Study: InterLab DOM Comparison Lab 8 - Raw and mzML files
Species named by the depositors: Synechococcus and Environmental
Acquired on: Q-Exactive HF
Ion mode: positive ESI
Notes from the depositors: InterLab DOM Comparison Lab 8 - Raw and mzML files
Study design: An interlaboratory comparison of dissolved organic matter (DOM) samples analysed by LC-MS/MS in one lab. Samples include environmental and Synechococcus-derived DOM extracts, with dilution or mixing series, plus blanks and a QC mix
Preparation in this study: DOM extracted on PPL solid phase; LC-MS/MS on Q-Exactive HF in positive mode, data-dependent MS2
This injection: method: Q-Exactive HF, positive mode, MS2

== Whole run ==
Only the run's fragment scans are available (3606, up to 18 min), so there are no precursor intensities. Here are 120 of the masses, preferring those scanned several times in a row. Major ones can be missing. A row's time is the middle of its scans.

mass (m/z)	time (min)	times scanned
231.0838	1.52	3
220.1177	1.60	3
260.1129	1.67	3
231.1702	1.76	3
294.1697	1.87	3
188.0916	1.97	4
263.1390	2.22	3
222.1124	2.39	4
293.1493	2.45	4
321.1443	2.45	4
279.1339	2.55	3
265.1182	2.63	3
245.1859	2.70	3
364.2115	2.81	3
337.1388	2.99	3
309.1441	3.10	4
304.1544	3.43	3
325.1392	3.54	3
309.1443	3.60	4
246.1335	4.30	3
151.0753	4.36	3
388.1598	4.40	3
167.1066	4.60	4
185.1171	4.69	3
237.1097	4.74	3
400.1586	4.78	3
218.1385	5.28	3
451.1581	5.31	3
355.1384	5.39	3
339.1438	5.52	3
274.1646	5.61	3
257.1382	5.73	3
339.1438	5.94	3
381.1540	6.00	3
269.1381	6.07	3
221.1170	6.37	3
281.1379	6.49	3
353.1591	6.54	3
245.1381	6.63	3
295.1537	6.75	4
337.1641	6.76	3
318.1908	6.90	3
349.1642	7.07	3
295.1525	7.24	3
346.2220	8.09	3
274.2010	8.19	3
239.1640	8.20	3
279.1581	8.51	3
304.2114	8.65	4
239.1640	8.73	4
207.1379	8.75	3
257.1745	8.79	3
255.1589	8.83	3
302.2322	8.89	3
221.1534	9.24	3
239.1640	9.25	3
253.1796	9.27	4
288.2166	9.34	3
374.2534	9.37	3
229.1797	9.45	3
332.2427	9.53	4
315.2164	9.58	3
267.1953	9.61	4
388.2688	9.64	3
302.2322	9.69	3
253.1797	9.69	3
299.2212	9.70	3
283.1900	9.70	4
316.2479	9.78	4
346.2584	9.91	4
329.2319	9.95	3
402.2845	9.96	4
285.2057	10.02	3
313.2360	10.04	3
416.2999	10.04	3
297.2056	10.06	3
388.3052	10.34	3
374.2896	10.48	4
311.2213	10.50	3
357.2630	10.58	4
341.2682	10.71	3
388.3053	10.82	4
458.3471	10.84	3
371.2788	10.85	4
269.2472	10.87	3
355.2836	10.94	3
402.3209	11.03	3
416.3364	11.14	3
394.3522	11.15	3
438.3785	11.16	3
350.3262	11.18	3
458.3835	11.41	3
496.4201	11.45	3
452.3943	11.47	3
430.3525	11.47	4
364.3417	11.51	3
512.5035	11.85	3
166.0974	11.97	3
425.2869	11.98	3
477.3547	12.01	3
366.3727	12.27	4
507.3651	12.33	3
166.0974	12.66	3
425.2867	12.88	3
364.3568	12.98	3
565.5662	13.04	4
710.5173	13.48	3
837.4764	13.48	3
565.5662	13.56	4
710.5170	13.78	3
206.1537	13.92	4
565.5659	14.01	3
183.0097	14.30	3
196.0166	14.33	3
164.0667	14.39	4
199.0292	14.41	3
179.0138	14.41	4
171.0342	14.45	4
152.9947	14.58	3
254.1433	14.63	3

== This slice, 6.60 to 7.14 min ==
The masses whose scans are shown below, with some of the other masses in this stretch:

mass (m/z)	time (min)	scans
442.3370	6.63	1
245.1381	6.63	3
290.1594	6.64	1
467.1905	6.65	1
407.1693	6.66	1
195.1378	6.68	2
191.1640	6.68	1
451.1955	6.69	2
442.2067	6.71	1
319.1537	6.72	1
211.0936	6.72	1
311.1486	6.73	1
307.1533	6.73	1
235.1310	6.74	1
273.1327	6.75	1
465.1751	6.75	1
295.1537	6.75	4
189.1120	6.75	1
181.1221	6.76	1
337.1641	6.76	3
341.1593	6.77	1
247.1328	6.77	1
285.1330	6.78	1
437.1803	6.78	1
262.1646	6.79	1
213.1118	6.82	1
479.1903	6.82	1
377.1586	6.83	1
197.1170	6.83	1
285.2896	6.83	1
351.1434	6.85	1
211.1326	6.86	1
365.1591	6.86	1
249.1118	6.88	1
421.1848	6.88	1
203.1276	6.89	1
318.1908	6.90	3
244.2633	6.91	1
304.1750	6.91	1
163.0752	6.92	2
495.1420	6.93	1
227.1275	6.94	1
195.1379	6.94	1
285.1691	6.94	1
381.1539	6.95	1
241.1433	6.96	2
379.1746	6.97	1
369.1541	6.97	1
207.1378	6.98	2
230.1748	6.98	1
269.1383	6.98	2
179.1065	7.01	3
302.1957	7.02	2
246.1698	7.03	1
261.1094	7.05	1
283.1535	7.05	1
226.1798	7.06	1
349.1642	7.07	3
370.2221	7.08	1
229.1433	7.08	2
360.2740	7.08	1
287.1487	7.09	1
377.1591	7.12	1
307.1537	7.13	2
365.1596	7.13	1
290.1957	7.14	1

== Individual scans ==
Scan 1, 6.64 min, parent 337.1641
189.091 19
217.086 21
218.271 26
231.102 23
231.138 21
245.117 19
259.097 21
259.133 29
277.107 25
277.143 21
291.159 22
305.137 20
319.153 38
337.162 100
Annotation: Losses from the precursor: H2O to 319.153, CH2O2 to 291.159, C2H4O2 to 277.143.

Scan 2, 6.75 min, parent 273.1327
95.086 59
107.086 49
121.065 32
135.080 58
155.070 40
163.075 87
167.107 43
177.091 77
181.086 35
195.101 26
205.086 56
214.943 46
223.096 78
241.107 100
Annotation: Likely formula C13H20O6 ([M+H]+, ion C13H21O6+).
Annotated peaks:
95.086: C7H11+
107.086: C8H11+
121.065: C8H9O+
135.080: C9H11O+
155.070: C8H11O3+
163.075: C10H11O2+
167.107: C10H15O2+
177.091: C11H13O2+
181.086: C10H13O3+ loss of C3H8O3
195.101: C11H15O3+ loss of C2H6O3
205.086: C12H13O3+
223.096: C12H15O4+
241.107: C12H17O5+ loss of CH4O

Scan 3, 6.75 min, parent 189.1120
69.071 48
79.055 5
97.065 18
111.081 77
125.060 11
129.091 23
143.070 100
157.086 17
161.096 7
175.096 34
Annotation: Likely formula C9H16O4 ([M+H]+, ion C9H17O4+).
Annotated peaks:
69.071: C5H9+
79.055: C6H7+
97.065: C6H9O+ loss of C3H8O3
111.081: C7H11O+ loss of C2H6O3
125.060: C7H9O2+
129.091: C7H13O2+ loss of C2H4O2
143.070: C7H11O3+ loss of C2H6O
157.086: C8H13O3+ loss of CH4O
175.096: C8H15O4+ loss of CH2

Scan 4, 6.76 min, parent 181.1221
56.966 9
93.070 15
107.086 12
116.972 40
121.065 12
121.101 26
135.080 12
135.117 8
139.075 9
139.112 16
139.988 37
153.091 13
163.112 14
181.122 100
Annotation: Likely formula C11H16O2 ([M+H]+, ion C11H17O2+).
Annotated peaks:
93.070: C7H9+ loss of C4H8O2
107.086: C8H11+ loss of C3H6O2
121.065: C8H9O+ loss of C3H8O
121.101: C9H13+ loss of C2H4O2
135.080: C9H11O+ loss of C2H6O
135.117: C10H15+ loss of CH2O2
139.075: C8H11O2+ loss of C3H6
139.112: C9H15O+ loss of C2H2O
153.091: C9H13O2+ loss of C2H4
163.112: C11H15O+ loss of H2O
181.122: precursor

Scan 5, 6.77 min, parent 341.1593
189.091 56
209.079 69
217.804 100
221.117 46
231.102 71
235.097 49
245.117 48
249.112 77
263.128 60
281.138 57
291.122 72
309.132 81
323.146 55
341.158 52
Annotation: Likely formula C17H24O7 ([M+H]+, ion C17H25O7+).
Annotated peaks:
189.091: C12H13O2+
221.117: C13H17O3+
231.102: C14H15O3+
235.097: C13H15O4+
245.117: C15H17O3+
249.112: C14H17O4+ loss of C3H8O3
263.128: C15H19O4+ loss of C2H6O3
281.138: C15H21O5+ loss of C2H4O2
341.158: precursor

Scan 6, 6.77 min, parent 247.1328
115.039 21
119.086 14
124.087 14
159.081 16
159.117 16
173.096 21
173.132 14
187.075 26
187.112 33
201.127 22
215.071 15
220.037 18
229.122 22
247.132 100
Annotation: Composition C15H19O3+; not identified further.
Annotated peaks:
115.039: C5H7O3+
119.086: C9H11+
159.081: C11H11O+ loss of C4H8O2
159.117: C12H15+ loss of C3H4O3
173.096: C12H13O+ loss of C3H6O2
173.132: C13H17+ loss of C2H2O3
187.075: C12H11O2+ loss of C3H8O
187.112: C13H15O+ loss of C2H4O2
201.127: C14H17O+ loss of CH2O2
229.122: C15H17O2+ loss of H2O
247.132: precursor

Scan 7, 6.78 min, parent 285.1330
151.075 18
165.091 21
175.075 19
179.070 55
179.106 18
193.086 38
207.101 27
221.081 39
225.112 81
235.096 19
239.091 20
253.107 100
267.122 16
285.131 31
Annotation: Likely formula C14H20O6 ([M+H]+, ion C14H21O6+).
Annotated peaks:
151.075: C9H11O2+
165.091: C10H13O2+
175.075: C11H11O2+
179.070: C10H11O3+
179.106: C11H15O2+
193.086: C11H13O3+ loss of C3H8O3
207.101: C12H15O3+ loss of C2H6O3
221.081: C12H13O4+
225.112: C12H17O4+ loss of C2H4O2
235.096: C13H15O4+
239.091: C12H15O5+ loss of C2H6O
253.107: C13H17O5+ loss of CH4O
285.131: precursor

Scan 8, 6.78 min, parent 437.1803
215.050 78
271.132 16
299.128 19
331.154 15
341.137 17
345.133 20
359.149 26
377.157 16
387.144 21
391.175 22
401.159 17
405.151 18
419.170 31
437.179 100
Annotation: Losses from the precursor: H2O to 419.170, 2 H2O to 401.159.

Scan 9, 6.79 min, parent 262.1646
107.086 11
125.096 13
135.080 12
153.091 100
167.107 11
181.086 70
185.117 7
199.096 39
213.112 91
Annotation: Composition C12H24NO5+; not identified further.
Annotated peaks:
107.086: C8H11+
125.096: C8H13O+
135.080: C9H11O+
153.091: C9H13O2+
167.107: C10H15O2+
181.086: C10H13O3+
185.117: C10H17O3+ loss of C2H7NO2
199.096: C10H15O4+
213.112: C11H17O4+

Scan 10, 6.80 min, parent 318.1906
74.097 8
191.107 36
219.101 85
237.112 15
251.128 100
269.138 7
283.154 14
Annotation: Likely formula C15H24O6 ([M+NH4]+, ion C15H28NO6+).
Annotated peaks:
191.107: C12H15O2+
219.101: C13H15O3+
237.112: C13H17O4+
251.128: C14H19O4+
269.138: C14H21O5+
283.154: C15H23O5+ loss of H2O + NH3

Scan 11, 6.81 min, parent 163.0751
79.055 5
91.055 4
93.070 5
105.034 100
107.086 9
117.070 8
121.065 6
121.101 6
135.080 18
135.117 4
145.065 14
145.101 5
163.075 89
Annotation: Composition C10H11O2+; not identified further.
Annotated peaks:
79.055: C6H7+ loss of C4H4O2
91.055: C7H7+ loss of C3H4O2
93.070: C7H9+ loss of C3H2O2
105.034: C7H5O+ loss of C3H6O
107.086: C8H11+ loss of C2O2
117.070: C9H9+ loss of CH2O2
121.065: C8H9O+ loss of C2H2O
135.080: C9H11O+ loss of CO
145.065: C10H9O+ loss of H2O
163.075: precursor

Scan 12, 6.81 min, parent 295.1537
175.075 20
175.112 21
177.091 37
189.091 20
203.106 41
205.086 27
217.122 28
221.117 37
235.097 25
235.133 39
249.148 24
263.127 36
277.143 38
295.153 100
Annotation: Composition C16H23O5+; not identified further.
Annotated peaks:
175.075: C11H11O2+
175.112: C12H15O+
177.091: C11H13O2+
189.091: C12H13O2+
203.106: C13H15O2+ loss of C3H8O3
205.086: C12H13O3+ loss of C4H10O2
217.122: C14H17O2+ loss of C2H6O3
221.117: C13H17O3+ loss of C3H6O2
235.097: C13H15O4+ loss of C3H8O
235.133: C14H19O3+ loss of C2H4O2
249.148: C15H21O3+ loss of CH2O2
295.153: precursor

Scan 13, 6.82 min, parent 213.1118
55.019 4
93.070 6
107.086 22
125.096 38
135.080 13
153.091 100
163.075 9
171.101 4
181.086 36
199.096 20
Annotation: Composition C11H17O4+; not identified further. May be an in-source fragment.
Annotated peaks:
55.019: C3H3O+
93.070: C7H9+
107.086: C8H11+
125.096: C8H13O+ loss of C3H4O3
135.080: C9H11O+ loss of C2H6O3
153.091: C9H13O2+ loss of C2H4O2
163.075: C10H11O2+
171.101: C9H15O3+ loss of C2H2O
181.086: C10H13O3+ loss of CH4O
199.096: C10H15O4+ loss of CH2

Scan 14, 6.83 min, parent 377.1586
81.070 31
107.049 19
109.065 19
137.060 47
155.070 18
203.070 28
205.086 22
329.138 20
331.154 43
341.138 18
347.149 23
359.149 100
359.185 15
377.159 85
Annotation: Composition C20H25O7+; not identified further.
Annotated peaks:
81.070: C6H9+
107.049: C7H7O+
109.065: C7H9O+
137.060: C8H9O2+
155.070: C8H11O3+
203.070: C12H11O3+
205.086: C12H13O3+
329.138: C19H21O5+ loss of CH4O2
341.138: C20H21O5+ loss of 2 H2O
347.149: C19H23O6+ loss of CH2O
359.149: C20H23O6+ loss of H2O
377.159: precursor

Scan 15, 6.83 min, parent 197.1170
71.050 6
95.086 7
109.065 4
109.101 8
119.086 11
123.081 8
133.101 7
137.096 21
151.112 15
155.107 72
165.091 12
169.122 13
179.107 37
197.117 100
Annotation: Composition C11H17O3+; not identified further.
Annotated peaks:
71.050: C4H7O+
95.086: C7H11+
109.065: C7H9O+ loss of C4H8O2
109.101: C8H13+ loss of C3H4O3
119.086: C9H11+ loss of C2H6O3
123.081: C8H11O+ loss of C3H6O2
133.101: C10H13+ loss of CH2O2 + H2O
137.096: C9H13O+ loss of C2H4O2
151.112: C10H15O+ loss of CH2O2
155.107: C9H15O2+ loss of C2H2O
165.091: C10H13O2+ loss of CH4O
169.122: C10H17O2+ loss of CO
179.107: C11H15O2+ loss of H2O
197.117: precursor

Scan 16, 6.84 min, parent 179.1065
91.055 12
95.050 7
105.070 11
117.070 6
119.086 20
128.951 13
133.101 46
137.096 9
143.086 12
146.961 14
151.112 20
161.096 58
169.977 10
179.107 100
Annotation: Composition C11H15O2+; not identified further.
Annotated peaks:
91.055: C7H7+ loss of C4H8O2
95.050: C6H7O+ loss of C5H8O
105.070: C8H9+ loss of C3H6O2
117.070: C9H9+ loss of C2H6O2
119.086: C9H11+ loss of C2H4O2
133.101: C10H13+ loss of CH2O2
137.096: C9H13O+ loss of C2H2O
143.086: C11H11+ loss of 2 H2O
151.112: C10H15O+ loss of CO
161.096: C11H13O+ loss of H2O
179.107: precursor

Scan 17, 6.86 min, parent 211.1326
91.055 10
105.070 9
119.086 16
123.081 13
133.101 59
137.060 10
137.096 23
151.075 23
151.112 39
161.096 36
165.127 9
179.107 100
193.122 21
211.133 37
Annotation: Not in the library, but it fragments like Methyl jasmonate (CCC=CCC1C(=O)CCC1CC(=O)OC) offset by -14.0157 = -CH2. Likely C12H18O3, observed as [M+H]+. Likely change: one CH2 fewer (demethylated form or lower homolog). Treat the relationship as a lead only.
Annotated peaks:
91.055: C7H7+
105.070: C8H9+
119.086: C9H11+ loss of C3H8O3
123.081: C8H11O+ loss of C4H8O2
133.101: C10H13+ loss of C2H6O3
137.060: C8H9O2+ loss of C4H10O
137.096: C9H13O+ loss of C3H6O2
151.075: C9H11O2+ loss of C3H8O
151.112: C10H15O+ loss of C2H4O2
161.096: C11H13O+
165.127: C11H17O+ loss of CH2O2
179.107: C11H15O2+ loss of CH4O
193.122: C12H17O2+ loss of H2O
211.133: precursor

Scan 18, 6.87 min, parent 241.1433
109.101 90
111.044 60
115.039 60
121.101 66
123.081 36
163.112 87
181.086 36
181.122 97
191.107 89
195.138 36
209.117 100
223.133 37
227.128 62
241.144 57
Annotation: Composition C13H21O4+; not identified further.
Annotated peaks:
109.101: C8H13+
111.044: C6H7O2+
115.039: C5H7O3+
121.101: C9H13+
123.081: C8H11O+
163.112: C11H15O+ loss of C2H6O3
181.086: C10H13O3+ loss of C3H8O
181.122: C11H17O2+ loss of C2H4O2
191.107: C12H15O2+
195.138: C12H19O2+ loss of CH2O2
209.117: C12H17O3+ loss of CH4O
223.133: C13H19O3+ loss of H2O
227.128: C12H19O4+ loss of CH2
241.144: precursor

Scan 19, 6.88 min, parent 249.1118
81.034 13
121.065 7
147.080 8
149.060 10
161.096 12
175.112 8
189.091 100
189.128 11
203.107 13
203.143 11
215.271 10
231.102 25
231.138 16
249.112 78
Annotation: Composition C14H17O4+; not identified further.
Annotated peaks:
81.034: C5H5O+
121.065: C8H9O+
147.080: C10H11O+
149.060: C9H9O2+
161.096: C11H13O+ loss of C3H4O3
175.112: C12H15O+ loss of C2H2O3
189.091: C12H13O2+ loss of C2H4O2
203.107: C13H15O2+ loss of CH2O2
231.102: C14H15O3+ loss of H2O
249.112: precursor

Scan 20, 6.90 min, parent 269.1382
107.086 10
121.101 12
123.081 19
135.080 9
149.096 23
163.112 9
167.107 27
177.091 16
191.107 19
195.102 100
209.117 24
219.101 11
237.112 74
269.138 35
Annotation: Composition C14H21O5+; not identified further.
Annotated peaks:
107.086: C8H11+
121.101: C9H13+
123.081: C8H11O+
135.080: C9H11O+
149.096: C10H13O+
163.112: C11H15O+
167.107: C10H15O2+
177.091: C11H13O2+ loss of C3H8O3
191.107: C12H15O2+ loss of C2H6O3
195.102: C11H15O3+ loss of C3H6O2
209.117: C12H17O3+ loss of C2H4O2
219.101: C13H15O3+
237.112: C13H17O4+ loss of CH4O
269.138: precursor

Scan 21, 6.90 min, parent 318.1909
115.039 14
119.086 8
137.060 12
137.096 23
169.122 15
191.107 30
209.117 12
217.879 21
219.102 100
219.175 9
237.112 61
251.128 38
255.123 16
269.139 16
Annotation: Composition C15H28NO6+; not identified further.
Annotated peaks:
115.039: C5H7O3+
119.086: C9H11+
137.060: C8H9O2+
137.096: C9H13O+
169.122: C10H17O2+
191.107: C12H15O2+
209.117: C12H17O3+
219.102: C13H15O3+
237.112: C13H17O4+
251.128: C14H19O4+
255.123: C13H19O5+
269.139: C14H21O5+

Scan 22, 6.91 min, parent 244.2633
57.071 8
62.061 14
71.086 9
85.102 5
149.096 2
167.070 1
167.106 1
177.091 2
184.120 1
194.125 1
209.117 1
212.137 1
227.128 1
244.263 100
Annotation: Likely formula C15H33NO ([M+H]+, ion C15H34NO+).
Chance of each structure for C15H33NO [M+H]+:
2-(tridecan-2-ylamino)ethanol, CCCCCCCCCCCC(C)NCCO, p=15%
other, p=85%
Annotated peaks:
57.071: C4H9+
62.061: C2H8NO+
71.086: C5H11+
85.102: C6H13+
244.263: precursor

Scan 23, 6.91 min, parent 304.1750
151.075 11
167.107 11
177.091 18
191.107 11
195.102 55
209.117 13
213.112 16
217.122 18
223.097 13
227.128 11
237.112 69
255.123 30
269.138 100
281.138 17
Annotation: Composition C14H26NO6+; not identified further.
Annotated peaks:
151.075: C9H11O2+
167.107: C10H15O2+
177.091: C11H13O2+
191.107: C12H15O2+
195.102: C11H15O3+
209.117: C12H17O3+
213.112: C11H17O4+ loss of C3H9NO2
223.097: C12H15O4+
227.128: C12H19O4+ loss of C2H7NO2
237.112: C13H17O4+
255.123: C13H19O5+
269.138: C14H21O5+ loss of H2O + NH3

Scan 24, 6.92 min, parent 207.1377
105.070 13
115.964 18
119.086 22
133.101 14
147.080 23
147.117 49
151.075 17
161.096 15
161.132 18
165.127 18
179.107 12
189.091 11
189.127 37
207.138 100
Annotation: Composition C13H19O2+; not identified further.
Annotated peaks:
105.070: C8H9+
119.086: C9H11+ loss of C4H8O2
133.101: C10H13+ loss of C3H6O2
147.080: C10H11O+ loss of C3H8O
147.117: C11H15+ loss of C2H4O2
151.075: C9H11O2+ loss of C4H8
161.096: C11H13O+ loss of C2H6O
161.132: C12H17+ loss of CH2O2
165.127: C11H17O+ loss of C2H2O
179.107: C11H15O2+ loss of C2H4
189.127: C13H17O+ loss of H2O
207.138: precursor

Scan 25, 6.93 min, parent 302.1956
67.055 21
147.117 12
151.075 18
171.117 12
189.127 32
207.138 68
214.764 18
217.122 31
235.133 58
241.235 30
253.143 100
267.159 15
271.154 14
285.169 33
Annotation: Composition C15H28NO5+; not identified further.
Annotated peaks:
67.055: C5H7+
147.117: C11H15+
151.075: C9H11O2+
171.117: C13H15+
189.127: C13H17O+
207.138: C13H19O2+
217.122: C14H17O2+
235.133: C14H19O3+
253.143: C14H21O4+
267.159: C15H23O4+ loss of H2O + NH3
271.154: C14H23O5+ loss of CH5N
285.169: C15H25O5+ loss of NH3

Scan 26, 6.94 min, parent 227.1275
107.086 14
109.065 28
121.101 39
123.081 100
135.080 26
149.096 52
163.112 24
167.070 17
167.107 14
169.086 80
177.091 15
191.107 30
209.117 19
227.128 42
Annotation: Composition C12H19O4+; not identified further.
Annotated peaks:
107.086: C8H11+
109.065: C7H9O+
121.101: C9H13+
123.081: C8H11O+
135.080: C9H11O+ loss of C3H8O3
149.096: C10H13O+ loss of C2H6O3
163.112: C11H15O+ loss of CH2O2 + H2O
167.070: C9H11O3+ loss of C3H8O
167.107: C10H15O2+ loss of C2H4O2
169.086: C9H13O3+ loss of C3H6O
177.091: C11H13O2+
191.107: C12H15O2+ loss of 2 H2O
209.117: C12H17O3+ loss of H2O
227.128: precursor

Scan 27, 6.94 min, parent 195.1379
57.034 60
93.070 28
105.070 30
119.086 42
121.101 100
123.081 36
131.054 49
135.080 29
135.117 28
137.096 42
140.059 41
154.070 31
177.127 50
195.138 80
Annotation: Composition C12H19O2+; not identified further.
Annotated peaks:
57.034: C3H5O+
93.070: C7H9+
105.070: C8H9+ loss of C4H10O2
119.086: C9H11+ loss of C3H8O2
121.101: C9H13+ loss of C3H6O2
123.081: C8H11O+ loss of C4H8O
135.080: C9H11O+ loss of C3H8O
135.117: C10H15+ loss of C2H4O2
137.096: C9H13O+ loss of C3H6O
177.127: C12H17O+ loss of H2O
195.138: precursor

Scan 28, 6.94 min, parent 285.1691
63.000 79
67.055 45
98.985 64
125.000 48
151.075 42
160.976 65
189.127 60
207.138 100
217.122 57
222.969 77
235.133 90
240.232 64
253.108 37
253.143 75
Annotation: Likely formula C15H24O5 ([M+H]+, ion C15H25O5+).
Annotated peaks:
67.055: C5H7+
151.075: C9H11O2+
189.127: C13H17O+
207.138: C13H19O2+ loss of C2H6O3
217.122: C14H17O2+
235.133: C14H19O3+
253.143: C14H21O4+ loss of CH4O

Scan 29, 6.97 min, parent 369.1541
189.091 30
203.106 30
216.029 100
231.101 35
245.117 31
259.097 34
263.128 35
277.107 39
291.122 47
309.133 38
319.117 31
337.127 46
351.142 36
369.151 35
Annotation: Likely formula C18H24O8 ([M+H]+, ion C18H25O8+).
Annotated peaks:
189.091: C12H13O2+
203.106: C13H15O2+
231.101: C14H15O3+
245.117: C15H17O3+
259.097: C15H15O4+
263.128: C15H19O4+
277.107: C15H17O5+ loss of C3H8O3
291.122: C16H19O5+ loss of C2H6O3
319.117: C17H19O6+
369.151: precursor

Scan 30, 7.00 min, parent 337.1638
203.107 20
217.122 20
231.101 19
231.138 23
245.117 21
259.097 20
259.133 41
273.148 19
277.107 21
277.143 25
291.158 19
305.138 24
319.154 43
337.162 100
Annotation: Losses from the precursor: H2O to 319.154, CH4O to 305.138, C2H4O2 to 277.143, CH2O2 + H2O to 273.148.

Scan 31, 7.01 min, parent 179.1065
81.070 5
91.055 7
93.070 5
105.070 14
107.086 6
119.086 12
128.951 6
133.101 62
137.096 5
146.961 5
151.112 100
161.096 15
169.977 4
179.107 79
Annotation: Composition C11H15O2+; not identified further.
Annotated peaks:
81.070: C6H9+ loss of C5H6O2
91.055: C7H7+ loss of C4H8O2
93.070: C7H9+ loss of C4H6O2
105.070: C8H9+ loss of C3H6O2
107.086: C8H11+ loss of C3H4O2
119.086: C9H11+ loss of C2H4O2
133.101: C10H13+ loss of CH2O2
137.096: C9H13O+ loss of C2H2O
151.112: C10H15O+ loss of CO
161.096: C11H13O+ loss of H2O
179.107: precursor

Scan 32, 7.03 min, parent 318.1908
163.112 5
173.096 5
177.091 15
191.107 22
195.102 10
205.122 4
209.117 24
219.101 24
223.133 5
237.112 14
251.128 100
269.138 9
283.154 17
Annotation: Likely formula C15H24O6 ([M+NH4]+, ion C15H28NO6+).
Annotated peaks:
163.112: C11H15O+
173.096: C12H13O+
191.107: C12H15O2+
205.122: C13H17O2+
209.117: C12H17O3+
219.101: C13H15O3+
223.133: C13H19O3+
237.112: C13H17O4+
251.128: C14H19O4+
269.138: C14H21O5+
283.154: C15H23O5+ loss of H2O + NH3

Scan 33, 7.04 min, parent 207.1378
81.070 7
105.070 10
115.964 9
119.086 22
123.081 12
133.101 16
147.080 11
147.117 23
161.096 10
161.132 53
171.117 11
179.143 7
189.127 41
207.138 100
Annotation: Composition C13H19O2+; not identified further.
Annotated peaks:
81.070: C6H9+
105.070: C8H9+
119.086: C9H11+ loss of C4H8O2
123.081: C8H11O+ loss of C5H8O
133.101: C10H13+ loss of C3H6O2
147.080: C10H11O+ loss of C3H8O
147.117: C11H15+ loss of C2H4O2
161.096: C11H13O+ loss of C2H6O
161.132: C12H17+ loss of CH2O2
171.117: C13H15+ loss of 2 H2O
179.143: C12H19O+ loss of CO
189.127: C13H17O+ loss of H2O
207.138: precursor

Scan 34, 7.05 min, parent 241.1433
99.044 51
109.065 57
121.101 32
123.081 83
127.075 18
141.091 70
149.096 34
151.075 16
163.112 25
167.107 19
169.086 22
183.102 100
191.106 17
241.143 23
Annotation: Composition C13H21O4+; not identified further.
Annotated peaks:
99.044: C5H7O2+
109.065: C7H9O+
121.101: C9H13+
123.081: C8H11O+
127.075: C7H11O2+
141.091: C8H13O2+
149.096: C10H13O+ loss of C3H8O3
151.075: C9H11O2+ loss of C4H10O2
163.112: C11H15O+ loss of C2H6O3
167.107: C10H15O2+ loss of C3H6O2
169.086: C9H13O3+ loss of C4H8O
183.102: C10H15O3+ loss of C3H6O
191.106: C12H15O2+
241.143: precursor

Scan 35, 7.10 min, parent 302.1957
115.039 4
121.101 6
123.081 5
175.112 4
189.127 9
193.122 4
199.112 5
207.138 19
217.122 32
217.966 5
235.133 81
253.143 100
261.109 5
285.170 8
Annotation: Comes out with scan 28, and together they fit one molecule, C15H24O5, as [M+H]+ there and [M+NH4]+ here. That would make the ion C15H28NO5+.
Annotated peaks:
115.039: C5H7O3+
121.101: C9H13+
123.081: C8H11O+
175.112: C12H15O+
189.127: C13H17O+
193.122: C12H17O2+
199.112: C14H15O+
207.138: C13H19O2+
217.122: C14H17O2+
235.133: C14H19O3+
253.143: C14H21O4+
285.170: C15H25O5+ loss of NH3

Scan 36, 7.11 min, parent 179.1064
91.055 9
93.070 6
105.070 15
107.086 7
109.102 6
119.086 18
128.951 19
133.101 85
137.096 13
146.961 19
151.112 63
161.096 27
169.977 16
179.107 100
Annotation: Composition C11H15O2+; not identified further.
Annotated peaks:
91.055: C7H7+ loss of C4H8O2
93.070: C7H9+ loss of C4H6O2
105.070: C8H9+ loss of C3H6O2
107.086: C8H11+ loss of C3H4O2
109.102: C8H13+ loss of C3H2O2
119.086: C9H11+ loss of C2H4O2
133.101: C10H13+ loss of CH2O2
137.096: C9H13O+ loss of C2H2O
151.112: C10H15O+ loss of CO
161.096: C11H13O+ loss of H2O
179.107: precursor

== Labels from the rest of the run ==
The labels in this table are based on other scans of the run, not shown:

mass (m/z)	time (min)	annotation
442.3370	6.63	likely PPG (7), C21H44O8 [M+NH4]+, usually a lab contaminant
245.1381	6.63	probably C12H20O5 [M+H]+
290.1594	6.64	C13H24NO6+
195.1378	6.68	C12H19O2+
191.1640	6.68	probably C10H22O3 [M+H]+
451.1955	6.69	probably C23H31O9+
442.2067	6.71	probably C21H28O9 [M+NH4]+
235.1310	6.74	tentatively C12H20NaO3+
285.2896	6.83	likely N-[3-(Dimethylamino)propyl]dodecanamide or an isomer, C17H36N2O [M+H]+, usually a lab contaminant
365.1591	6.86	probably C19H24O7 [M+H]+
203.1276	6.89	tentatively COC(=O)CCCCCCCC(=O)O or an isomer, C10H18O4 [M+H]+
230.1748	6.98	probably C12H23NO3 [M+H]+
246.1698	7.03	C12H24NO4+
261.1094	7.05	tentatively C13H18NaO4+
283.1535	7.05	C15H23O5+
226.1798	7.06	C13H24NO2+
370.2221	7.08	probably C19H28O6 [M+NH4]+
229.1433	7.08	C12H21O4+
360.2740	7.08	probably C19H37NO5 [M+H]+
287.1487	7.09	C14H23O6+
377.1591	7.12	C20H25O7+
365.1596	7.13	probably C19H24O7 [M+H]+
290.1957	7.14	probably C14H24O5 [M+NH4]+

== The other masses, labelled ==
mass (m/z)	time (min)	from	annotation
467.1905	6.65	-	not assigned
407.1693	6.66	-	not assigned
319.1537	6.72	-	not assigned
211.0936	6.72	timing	probably [M+Na]+ of the molecule that gives 189.1120 (C9H16O4)
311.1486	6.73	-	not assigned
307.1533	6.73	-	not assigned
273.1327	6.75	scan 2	probably C13H20O6 [M+H]+
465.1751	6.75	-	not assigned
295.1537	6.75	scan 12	C16H23O5+
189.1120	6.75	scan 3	probably C9H16O4 [M+H]+
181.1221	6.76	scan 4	probably C11H16O2 [M+H]+
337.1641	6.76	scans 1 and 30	not assigned
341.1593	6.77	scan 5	probably C17H24O7 [M+H]+
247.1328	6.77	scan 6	C15H19O3+
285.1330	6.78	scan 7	probably C14H20O6 [M+H]+
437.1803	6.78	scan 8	not assigned
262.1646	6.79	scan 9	C12H24NO5+
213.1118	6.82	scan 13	C11H17O4+
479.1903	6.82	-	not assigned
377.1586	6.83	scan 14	C20H25O7+
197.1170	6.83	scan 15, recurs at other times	C11H17O3+ (perhaps background, or a peak's tail)
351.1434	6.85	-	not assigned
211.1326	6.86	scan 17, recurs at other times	probably C12H18O3 [M+H]+ (perhaps background, or a peak's tail)
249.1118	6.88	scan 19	C14H17O4+
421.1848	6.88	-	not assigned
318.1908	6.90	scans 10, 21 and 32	probably C15H24O6 [M+NH4]+
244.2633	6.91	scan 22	probably C15H33NO [M+H]+
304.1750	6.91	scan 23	C14H26NO6+
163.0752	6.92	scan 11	C10H11O2+
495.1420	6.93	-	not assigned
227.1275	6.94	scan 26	C12H19O4+
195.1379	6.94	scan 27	C12H19O2+
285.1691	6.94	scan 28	probably C15H24O5 [M+H]+
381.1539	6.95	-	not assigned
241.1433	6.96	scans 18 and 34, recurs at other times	C13H21O4+ (perhaps background, or a peak's tail)
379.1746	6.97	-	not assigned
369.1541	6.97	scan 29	probably C18H24O8 [M+H]+
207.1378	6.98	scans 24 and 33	C13H19O2+
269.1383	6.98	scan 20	C14H21O5+
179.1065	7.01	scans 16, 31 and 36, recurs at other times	C11H15O2+ (perhaps background, or a peak's tail)
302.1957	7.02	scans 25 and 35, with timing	probably [M+NH4]+ of the molecule that gives 285.1691 (C15H24O5)
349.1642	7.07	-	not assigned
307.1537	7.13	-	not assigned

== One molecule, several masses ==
- At 6.75 min, 2 masses probably come from one molecule, C9H16O4: 189.1120 [M+H]+ and 211.0936 [M+Na]+.
- At 6.94 min, 2 masses probably come from one molecule, C15H24O5: 285.1691 [M+H]+ and 302.1957 [M+NH4]+.